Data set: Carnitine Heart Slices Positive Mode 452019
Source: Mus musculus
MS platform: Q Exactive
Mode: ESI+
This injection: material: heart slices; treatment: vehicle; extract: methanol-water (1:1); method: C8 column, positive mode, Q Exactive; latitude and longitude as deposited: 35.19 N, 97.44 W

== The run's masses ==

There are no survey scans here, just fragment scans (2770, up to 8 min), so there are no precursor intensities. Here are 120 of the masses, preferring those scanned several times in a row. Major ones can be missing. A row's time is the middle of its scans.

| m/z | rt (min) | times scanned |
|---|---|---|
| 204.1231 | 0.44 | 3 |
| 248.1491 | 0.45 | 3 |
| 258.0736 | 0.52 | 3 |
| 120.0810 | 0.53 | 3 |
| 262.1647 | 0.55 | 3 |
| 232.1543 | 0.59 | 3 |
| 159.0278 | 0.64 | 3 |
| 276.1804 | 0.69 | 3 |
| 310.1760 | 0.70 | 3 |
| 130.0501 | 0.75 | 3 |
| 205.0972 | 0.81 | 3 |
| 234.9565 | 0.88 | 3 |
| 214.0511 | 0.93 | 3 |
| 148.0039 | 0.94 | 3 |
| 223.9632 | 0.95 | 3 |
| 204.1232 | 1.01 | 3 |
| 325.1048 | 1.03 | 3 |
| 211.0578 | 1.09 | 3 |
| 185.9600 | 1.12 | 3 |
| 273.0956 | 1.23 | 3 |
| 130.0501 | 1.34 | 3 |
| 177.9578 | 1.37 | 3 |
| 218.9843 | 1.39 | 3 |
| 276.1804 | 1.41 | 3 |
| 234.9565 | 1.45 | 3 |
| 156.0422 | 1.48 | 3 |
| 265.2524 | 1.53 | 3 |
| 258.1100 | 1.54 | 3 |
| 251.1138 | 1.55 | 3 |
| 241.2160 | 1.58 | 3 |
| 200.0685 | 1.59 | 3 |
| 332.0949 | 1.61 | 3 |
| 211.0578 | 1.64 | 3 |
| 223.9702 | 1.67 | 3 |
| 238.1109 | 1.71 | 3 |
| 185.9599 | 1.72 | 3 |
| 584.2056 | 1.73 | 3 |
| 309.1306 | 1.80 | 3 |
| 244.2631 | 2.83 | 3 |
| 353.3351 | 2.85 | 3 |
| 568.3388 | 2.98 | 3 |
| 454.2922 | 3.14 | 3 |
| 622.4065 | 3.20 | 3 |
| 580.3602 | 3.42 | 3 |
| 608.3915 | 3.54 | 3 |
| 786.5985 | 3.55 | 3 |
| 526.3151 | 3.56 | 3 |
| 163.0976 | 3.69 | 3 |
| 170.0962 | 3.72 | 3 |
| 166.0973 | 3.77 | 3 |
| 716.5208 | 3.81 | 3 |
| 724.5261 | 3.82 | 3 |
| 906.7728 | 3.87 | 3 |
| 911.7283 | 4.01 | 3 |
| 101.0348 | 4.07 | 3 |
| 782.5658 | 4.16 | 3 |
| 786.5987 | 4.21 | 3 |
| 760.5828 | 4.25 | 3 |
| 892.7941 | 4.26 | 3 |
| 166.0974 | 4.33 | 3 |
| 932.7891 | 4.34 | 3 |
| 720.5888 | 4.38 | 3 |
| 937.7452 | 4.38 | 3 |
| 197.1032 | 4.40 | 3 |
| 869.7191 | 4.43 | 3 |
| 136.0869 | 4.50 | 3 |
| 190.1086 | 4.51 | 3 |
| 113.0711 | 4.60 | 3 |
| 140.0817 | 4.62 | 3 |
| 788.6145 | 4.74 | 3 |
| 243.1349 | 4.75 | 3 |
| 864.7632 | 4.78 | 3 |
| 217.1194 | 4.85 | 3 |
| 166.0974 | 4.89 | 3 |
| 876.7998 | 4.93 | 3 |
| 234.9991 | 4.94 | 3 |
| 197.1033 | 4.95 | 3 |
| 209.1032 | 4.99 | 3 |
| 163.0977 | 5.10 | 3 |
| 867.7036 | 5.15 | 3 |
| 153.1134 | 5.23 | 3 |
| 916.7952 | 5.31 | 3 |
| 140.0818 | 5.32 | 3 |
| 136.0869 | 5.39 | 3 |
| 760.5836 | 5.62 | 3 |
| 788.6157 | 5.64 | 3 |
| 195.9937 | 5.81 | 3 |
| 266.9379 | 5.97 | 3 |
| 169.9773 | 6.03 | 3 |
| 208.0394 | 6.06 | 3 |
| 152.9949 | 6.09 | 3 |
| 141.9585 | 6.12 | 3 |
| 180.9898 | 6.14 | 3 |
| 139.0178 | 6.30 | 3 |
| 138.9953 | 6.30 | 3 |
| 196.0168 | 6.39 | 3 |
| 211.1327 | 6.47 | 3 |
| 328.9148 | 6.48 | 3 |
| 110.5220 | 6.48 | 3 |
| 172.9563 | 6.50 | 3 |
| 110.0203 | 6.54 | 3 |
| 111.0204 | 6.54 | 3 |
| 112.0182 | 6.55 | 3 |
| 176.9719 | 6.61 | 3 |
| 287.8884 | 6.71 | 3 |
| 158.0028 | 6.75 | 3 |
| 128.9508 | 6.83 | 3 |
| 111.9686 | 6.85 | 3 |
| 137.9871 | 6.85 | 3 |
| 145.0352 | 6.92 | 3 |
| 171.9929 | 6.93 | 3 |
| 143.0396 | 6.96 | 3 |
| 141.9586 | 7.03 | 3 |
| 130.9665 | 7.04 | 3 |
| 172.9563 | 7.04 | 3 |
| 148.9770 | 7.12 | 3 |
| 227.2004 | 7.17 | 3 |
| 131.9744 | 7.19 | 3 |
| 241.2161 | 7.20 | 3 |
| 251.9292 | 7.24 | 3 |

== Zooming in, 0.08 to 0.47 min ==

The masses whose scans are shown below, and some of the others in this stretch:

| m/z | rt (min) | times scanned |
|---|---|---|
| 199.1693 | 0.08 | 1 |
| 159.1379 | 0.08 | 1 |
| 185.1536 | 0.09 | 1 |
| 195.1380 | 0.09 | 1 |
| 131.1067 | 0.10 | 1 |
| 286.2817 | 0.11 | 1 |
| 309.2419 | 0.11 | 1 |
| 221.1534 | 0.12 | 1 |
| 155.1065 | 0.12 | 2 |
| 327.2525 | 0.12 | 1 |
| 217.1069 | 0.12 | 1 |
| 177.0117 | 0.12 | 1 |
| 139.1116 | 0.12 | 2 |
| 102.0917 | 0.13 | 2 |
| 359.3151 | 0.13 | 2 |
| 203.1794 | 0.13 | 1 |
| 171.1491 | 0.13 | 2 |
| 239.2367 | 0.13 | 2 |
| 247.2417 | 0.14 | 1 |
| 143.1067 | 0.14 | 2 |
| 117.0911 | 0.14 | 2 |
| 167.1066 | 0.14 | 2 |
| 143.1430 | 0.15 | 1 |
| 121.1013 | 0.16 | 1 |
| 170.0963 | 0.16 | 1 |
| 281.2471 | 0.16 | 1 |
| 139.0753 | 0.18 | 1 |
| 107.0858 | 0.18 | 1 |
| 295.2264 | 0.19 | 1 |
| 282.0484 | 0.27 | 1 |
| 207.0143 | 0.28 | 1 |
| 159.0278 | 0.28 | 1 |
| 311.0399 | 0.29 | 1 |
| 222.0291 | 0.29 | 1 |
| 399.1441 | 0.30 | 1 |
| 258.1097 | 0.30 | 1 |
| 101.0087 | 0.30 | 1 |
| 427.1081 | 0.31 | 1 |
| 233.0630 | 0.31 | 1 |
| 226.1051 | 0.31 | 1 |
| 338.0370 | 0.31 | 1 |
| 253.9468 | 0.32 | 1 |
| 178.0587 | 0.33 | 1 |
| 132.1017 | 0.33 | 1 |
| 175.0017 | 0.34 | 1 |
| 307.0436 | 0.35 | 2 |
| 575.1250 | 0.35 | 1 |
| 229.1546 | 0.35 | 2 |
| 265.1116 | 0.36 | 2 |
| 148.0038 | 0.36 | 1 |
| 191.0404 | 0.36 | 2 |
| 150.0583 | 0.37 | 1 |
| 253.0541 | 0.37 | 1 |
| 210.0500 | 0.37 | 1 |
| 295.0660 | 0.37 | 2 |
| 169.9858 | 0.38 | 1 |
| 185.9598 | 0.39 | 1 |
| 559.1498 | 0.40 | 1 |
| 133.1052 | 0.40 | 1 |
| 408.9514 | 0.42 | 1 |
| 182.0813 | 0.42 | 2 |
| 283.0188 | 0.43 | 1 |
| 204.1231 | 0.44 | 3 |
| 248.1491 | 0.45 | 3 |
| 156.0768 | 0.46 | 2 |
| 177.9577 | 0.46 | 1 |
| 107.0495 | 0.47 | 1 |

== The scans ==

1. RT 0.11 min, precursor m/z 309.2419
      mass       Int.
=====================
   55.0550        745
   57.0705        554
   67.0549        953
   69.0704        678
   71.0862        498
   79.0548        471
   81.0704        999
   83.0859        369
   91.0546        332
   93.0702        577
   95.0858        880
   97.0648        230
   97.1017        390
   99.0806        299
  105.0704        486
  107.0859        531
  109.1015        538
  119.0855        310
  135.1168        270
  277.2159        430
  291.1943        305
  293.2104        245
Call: Precursor loses CH4O to 277.2159. Tentatively the lipid FA 18:3;O methyl ester (C19H32O3, [M+H]+).

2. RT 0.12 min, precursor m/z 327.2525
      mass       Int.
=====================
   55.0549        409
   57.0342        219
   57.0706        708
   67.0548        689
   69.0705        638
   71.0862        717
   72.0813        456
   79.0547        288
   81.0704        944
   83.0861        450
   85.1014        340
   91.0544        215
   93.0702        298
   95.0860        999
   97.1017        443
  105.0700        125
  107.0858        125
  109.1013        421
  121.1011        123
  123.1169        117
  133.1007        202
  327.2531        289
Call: C19H35O4+; most likely C19H34O4 as [M+H]+. No structure assigned.

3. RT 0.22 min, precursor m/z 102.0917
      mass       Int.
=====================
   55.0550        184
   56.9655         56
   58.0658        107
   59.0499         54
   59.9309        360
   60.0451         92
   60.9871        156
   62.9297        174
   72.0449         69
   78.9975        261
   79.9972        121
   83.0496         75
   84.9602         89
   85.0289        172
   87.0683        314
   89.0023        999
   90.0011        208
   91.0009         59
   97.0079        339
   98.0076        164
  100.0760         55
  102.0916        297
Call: Tentative composition C5H12NO+. Some main peaks are unassigned, so the spectrum may be mixed.

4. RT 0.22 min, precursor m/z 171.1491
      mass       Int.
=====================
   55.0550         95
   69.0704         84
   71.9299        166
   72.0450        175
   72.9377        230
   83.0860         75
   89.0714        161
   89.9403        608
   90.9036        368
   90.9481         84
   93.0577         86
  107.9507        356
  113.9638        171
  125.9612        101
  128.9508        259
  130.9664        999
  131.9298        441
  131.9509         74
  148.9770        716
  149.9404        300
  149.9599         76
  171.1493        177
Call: Tentative composition C9H19N2O+. A better scan would help confirm this. Some main peaks are unassigned, so the spectrum may be mixed.

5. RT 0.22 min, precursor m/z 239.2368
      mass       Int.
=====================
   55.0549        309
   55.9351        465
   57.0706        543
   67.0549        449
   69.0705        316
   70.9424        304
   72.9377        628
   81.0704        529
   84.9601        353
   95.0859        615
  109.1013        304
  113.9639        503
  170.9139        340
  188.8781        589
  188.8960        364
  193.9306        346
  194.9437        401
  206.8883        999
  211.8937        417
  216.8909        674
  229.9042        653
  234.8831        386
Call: Tentative composition C16H31O+. Some main peaks are unassigned, so the spectrum may be mixed.

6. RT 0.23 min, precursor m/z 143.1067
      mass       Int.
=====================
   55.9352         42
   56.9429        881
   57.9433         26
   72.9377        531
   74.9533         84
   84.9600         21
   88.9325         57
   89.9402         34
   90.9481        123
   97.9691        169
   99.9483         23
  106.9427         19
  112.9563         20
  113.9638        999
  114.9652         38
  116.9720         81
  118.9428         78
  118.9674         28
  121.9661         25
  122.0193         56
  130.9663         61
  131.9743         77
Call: Likely inorganic or metal-containing ion.

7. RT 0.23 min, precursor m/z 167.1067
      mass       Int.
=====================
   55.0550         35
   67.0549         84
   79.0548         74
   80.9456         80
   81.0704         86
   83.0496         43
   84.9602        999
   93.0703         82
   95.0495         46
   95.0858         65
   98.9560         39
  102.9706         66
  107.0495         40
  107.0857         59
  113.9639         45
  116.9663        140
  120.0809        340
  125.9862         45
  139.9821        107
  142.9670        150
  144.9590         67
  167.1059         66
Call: By mass alone: 120.0809 C8H10N+, 93.0703 C7H9+, 81.0704 C6H9+, 79.0548 C6H7+, 67.0549 C5H7+. Possible markers: 120.0809 (phenylalanine immonium). No formula scored well. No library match.

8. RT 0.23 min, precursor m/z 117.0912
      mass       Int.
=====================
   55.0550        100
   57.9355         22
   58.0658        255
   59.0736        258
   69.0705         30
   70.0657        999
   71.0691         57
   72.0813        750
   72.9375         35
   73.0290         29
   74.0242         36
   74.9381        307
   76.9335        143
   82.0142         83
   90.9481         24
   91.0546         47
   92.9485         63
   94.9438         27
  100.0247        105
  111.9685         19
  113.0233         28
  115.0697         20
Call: By mass alone: 72.0813 C4H10N+, 70.0657 C4H8N+, 58.0658 C3H8N+, 55.0550 C4H7+. Possible markers: 70.0657 (proline immonium). No formula scored well. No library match.

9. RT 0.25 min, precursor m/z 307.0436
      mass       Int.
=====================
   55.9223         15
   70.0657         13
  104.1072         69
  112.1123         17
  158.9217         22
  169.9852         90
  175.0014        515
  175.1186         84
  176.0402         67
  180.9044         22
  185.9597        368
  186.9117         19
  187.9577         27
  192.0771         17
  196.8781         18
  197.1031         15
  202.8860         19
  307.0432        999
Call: Precursor loses C5H8O4 to 175.0014. [M+K]+ of C10H12N4O5, probably Inosine, O=c1nc[nH]c2c1ncn2C1OC(CO)C(O)C1O. This ion alone may not settle the call.

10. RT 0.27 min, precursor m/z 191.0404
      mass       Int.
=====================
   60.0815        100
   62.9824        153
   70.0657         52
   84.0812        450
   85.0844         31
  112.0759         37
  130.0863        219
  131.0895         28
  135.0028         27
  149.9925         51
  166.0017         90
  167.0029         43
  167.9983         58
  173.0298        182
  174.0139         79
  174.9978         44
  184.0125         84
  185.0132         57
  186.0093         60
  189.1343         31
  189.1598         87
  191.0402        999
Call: Precursor loses NH3 to 174.0139, H2O to 173.0298. No formula scored well. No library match.

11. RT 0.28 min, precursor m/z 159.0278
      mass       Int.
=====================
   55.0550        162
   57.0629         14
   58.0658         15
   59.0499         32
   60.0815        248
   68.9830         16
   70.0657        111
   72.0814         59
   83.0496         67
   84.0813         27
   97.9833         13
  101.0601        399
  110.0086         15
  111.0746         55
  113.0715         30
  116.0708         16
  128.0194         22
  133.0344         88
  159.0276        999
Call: By mass alone: 83.0496 C5H7O+, 59.0499 C3H7O+, 55.0550 C4H7+. No formula scored well. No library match.

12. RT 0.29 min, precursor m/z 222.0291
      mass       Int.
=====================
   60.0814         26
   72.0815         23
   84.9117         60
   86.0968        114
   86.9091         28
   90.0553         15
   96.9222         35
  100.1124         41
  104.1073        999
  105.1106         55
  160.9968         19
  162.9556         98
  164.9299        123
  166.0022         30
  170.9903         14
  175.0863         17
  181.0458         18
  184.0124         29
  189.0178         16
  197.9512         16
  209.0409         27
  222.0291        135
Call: [M+K]+ of C5H14NO4P, probably Phosphocholine, C[N+](C)(C)CCOP(=O)([O-])O. A better scan would help confirm this.
Candidates for C5H14NO4P [M+K]+, with the chance of each: Phosphocholine, C[N+](C)(C)CCOP(=O)([O-])O, p=0.71; other, p=0.29

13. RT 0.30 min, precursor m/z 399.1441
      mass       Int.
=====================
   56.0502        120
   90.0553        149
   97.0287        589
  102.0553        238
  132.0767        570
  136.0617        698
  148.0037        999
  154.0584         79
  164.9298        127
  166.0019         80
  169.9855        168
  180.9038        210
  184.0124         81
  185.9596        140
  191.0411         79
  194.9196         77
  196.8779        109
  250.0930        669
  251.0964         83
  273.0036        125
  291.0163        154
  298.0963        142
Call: Composition C15H23N6O5S+; not identified further. Class: 5'-deoxyribonucleosides.

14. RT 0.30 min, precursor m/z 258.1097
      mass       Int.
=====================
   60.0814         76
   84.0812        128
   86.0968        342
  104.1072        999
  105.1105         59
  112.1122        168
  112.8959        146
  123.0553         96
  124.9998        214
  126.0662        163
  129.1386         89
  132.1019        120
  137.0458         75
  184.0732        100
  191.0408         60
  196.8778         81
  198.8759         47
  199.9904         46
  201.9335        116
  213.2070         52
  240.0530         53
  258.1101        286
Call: Tentative composition C8H21NO6P+. Class: Glycerophospholipids.

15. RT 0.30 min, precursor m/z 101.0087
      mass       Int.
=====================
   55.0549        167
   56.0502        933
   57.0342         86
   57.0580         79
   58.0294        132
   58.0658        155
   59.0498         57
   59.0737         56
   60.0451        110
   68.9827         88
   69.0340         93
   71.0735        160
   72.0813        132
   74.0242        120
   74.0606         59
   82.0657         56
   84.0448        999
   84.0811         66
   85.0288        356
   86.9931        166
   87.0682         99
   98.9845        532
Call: No formula scored well. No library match.

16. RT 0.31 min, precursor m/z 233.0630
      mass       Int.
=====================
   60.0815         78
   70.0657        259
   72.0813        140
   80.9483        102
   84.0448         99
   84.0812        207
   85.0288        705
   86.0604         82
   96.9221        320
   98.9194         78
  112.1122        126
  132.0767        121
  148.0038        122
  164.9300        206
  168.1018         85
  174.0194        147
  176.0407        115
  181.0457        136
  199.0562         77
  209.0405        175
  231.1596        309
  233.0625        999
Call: By mass alone: 86.0604 C4H8NO+, 84.0448 C4H6NO+. No formula scored well. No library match.

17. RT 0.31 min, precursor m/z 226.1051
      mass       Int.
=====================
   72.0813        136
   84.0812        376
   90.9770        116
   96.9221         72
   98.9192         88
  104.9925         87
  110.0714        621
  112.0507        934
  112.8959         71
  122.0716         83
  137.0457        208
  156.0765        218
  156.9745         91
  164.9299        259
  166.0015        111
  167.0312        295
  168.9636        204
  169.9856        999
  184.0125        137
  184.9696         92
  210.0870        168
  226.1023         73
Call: Precursor loses C3H9N to 167.0312. Composition C9H17NNaO4+; not identified further. This ion alone may not settle the call.

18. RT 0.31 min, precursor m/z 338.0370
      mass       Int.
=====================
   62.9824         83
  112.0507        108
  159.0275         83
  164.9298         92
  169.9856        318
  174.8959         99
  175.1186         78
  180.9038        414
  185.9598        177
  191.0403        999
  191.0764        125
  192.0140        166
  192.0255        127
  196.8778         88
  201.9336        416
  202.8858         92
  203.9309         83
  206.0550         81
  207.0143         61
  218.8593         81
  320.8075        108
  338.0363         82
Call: By mass alone: 112.0507 C4H6N3O+. No formula scored well. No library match.

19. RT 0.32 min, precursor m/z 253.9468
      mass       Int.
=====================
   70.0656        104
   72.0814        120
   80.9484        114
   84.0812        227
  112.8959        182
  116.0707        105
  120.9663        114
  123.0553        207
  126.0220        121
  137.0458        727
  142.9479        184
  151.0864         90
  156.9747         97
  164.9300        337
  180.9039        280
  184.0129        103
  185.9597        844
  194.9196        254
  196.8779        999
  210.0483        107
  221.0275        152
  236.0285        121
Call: No formula scored well. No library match.

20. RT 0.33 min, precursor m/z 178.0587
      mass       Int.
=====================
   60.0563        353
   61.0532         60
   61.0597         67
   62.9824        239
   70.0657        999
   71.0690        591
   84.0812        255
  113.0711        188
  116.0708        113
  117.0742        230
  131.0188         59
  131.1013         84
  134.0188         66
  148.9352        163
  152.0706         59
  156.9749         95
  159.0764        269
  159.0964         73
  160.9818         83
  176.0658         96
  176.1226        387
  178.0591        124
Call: Tentative composition C6H9N3NaO2+. This ion alone may not settle the call. Some main peaks are unassigned, so the spectrum may be mixed.

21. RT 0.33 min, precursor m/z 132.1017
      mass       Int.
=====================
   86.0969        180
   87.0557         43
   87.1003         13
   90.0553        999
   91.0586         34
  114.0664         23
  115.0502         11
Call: C6H14NO2+; most likely C6H13NO2 as [M+H]+. No structure assigned.
Candidates for C6H13NO2 [M+H]+, with the chance of each: 2-(propan-2-ylamino)propanoic acid, CC(C)NC(C)C(=O)O, p=0.06; Leucine, CC(C)CC(N)C(=O)O, p=0.05; other, p=0.89

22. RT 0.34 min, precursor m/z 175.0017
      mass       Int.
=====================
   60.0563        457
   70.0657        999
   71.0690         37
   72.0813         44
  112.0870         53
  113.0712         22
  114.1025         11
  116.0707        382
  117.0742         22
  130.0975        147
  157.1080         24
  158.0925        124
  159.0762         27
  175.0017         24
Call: No formula scored well. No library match.

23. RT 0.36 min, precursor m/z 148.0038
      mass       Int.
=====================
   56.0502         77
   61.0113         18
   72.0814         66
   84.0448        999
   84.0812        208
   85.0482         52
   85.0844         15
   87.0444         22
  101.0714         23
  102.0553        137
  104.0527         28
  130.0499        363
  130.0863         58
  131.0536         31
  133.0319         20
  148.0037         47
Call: Composition C2H7NNaO3S+; not identified further. This ion alone may not settle the call. Some main peaks are unassigned, so the spectrum may be mixed.

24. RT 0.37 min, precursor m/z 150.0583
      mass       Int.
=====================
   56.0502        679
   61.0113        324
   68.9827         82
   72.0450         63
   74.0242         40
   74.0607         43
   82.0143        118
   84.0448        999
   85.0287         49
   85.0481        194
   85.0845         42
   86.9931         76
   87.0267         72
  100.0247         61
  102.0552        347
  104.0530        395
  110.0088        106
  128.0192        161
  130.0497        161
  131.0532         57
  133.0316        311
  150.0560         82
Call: Level 3: C5H11NO2S | [M+H]+ | Methionine or isomer | CSCCC(N)C(=O)O

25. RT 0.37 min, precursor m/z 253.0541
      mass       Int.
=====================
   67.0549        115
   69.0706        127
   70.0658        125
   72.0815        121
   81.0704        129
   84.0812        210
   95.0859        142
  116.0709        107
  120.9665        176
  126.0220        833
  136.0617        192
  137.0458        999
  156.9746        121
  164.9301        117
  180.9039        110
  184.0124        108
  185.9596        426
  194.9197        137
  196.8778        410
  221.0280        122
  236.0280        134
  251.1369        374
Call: Precursor loses NH3 to 236.0280, CH4O to 221.0280. By mass alone: 95.0859 C7H11+, 81.0704 C6H9+, 69.0706 C5H9+, 67.0549 C5H7+. No formula scored well. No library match.

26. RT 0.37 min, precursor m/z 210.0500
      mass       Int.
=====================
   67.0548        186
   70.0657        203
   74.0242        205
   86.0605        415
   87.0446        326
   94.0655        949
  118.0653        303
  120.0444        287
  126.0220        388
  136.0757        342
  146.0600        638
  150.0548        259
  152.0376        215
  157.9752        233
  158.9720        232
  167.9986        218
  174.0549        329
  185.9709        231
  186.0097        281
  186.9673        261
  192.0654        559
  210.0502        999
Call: By mass alone: 87.0446 C4H7O2+, 86.0605 C4H8NO+, 74.0242 C2H4NO2+. No formula scored well. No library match.

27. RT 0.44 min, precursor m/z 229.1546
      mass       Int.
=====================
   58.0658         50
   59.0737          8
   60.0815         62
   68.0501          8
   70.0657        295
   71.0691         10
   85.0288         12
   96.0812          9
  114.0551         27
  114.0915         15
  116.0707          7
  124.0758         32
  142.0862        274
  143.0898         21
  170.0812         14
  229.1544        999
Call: [M]+ of C11H21N2O3, probably Tmap, CC(C(=O)N1CCCC1C(=O)[O-])[N+](C)(C)C. Class: Carboxylic acids and derivatives.
Candidates for C11H20N2O3 [M]+, with the chance of each: Tmap, CC(C(=O)N1CCCC1C(=O)[O-])[N+](C)(C)C, p=0.70; other, p=0.30

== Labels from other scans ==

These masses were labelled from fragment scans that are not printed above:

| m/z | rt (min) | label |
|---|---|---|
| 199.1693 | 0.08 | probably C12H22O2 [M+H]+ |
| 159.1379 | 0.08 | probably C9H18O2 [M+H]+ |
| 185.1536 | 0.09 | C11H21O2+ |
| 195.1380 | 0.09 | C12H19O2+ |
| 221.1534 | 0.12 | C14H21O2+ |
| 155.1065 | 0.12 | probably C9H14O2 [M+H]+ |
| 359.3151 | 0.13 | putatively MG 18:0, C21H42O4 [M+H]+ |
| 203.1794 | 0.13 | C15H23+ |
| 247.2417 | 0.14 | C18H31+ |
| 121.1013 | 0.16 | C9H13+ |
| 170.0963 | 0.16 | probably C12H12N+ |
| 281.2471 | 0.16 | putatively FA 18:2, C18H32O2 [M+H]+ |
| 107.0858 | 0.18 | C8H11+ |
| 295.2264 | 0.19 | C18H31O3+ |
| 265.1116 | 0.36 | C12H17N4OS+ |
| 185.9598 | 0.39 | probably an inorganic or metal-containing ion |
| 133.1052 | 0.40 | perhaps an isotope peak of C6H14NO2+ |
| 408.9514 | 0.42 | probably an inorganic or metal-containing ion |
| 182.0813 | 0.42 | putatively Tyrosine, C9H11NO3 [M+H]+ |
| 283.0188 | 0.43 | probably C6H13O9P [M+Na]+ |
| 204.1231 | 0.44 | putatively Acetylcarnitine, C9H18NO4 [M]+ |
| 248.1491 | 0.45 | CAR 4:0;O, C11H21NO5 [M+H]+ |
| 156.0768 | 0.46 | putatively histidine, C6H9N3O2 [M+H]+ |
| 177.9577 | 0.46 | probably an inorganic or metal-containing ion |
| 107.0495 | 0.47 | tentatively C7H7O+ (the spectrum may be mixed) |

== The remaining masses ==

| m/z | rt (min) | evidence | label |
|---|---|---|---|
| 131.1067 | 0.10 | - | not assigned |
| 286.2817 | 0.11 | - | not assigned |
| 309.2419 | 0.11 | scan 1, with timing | tentatively FA 18:3;O methyl ester, C19H32O3 [M+H]+, though it may just be [M+H-H2O]+ of the molecule that gives 327.2525 (C19H34O4) |
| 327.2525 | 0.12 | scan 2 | probably C19H34O4 [M+H]+ |
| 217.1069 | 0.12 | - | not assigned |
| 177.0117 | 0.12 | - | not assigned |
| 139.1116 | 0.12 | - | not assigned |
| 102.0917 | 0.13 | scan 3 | tentatively C5H12NO+ (the spectrum may be mixed) |
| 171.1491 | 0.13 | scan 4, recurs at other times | tentatively C9H19N2O+ (the spectrum may be mixed) (perhaps background, or a peak's tail) |
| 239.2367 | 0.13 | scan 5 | tentatively C16H31O+ (the spectrum may be mixed) |
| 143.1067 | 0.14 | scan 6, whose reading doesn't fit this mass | not assigned |
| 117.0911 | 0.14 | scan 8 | not assigned |
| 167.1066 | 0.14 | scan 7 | not assigned |
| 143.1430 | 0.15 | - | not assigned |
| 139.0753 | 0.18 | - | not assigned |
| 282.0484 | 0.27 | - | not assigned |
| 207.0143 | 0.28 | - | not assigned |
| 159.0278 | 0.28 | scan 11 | not assigned |
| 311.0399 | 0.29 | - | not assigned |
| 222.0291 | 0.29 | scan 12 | likely Phosphocholine, C5H14NO4P [M+K]+ |
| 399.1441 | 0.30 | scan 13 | C15H23N6O5S+ |
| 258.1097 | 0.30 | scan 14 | tentatively C8H21NO6P+ |
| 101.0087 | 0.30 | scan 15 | not assigned |
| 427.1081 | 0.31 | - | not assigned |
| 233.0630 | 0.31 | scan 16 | not assigned |
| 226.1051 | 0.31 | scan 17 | probably C9H17NNaO4+ |
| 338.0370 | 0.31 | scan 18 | not assigned |
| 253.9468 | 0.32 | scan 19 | not assigned |
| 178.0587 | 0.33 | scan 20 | tentatively C6H9N3NaO2+ (the spectrum may be mixed) |
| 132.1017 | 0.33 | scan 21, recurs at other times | probably C6H13NO2 [M+H]+ (perhaps background, or a peak's tail) |
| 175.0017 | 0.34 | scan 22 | not assigned |
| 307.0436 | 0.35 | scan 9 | likely Inosine, C10H12N4O5 [M+K]+ |
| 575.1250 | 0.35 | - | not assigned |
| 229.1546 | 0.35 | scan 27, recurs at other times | likely Tmap, C11H21N2O3 [M]+ (perhaps background, or a peak's tail) |
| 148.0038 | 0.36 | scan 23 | probably C2H7NNaO3S+ (the spectrum may be mixed) |
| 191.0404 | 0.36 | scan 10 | not assigned |
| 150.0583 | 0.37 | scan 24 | tentatively Methionine or an isomer, C5H11NO2S [M+H]+ |
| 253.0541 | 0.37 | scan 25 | not assigned |
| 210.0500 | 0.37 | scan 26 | not assigned |
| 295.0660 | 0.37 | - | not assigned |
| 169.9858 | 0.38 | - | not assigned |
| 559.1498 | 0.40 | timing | probably [2M+Na]+ of the molecule that gives 307.0436 (likely Inosine) |

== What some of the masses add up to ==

- At 0.35 min, 2 masses probably come from one molecule, likely Inosine (C10H12N4O5): 307.0436 [M+K]+ and 559.1498 [2M+Na]+.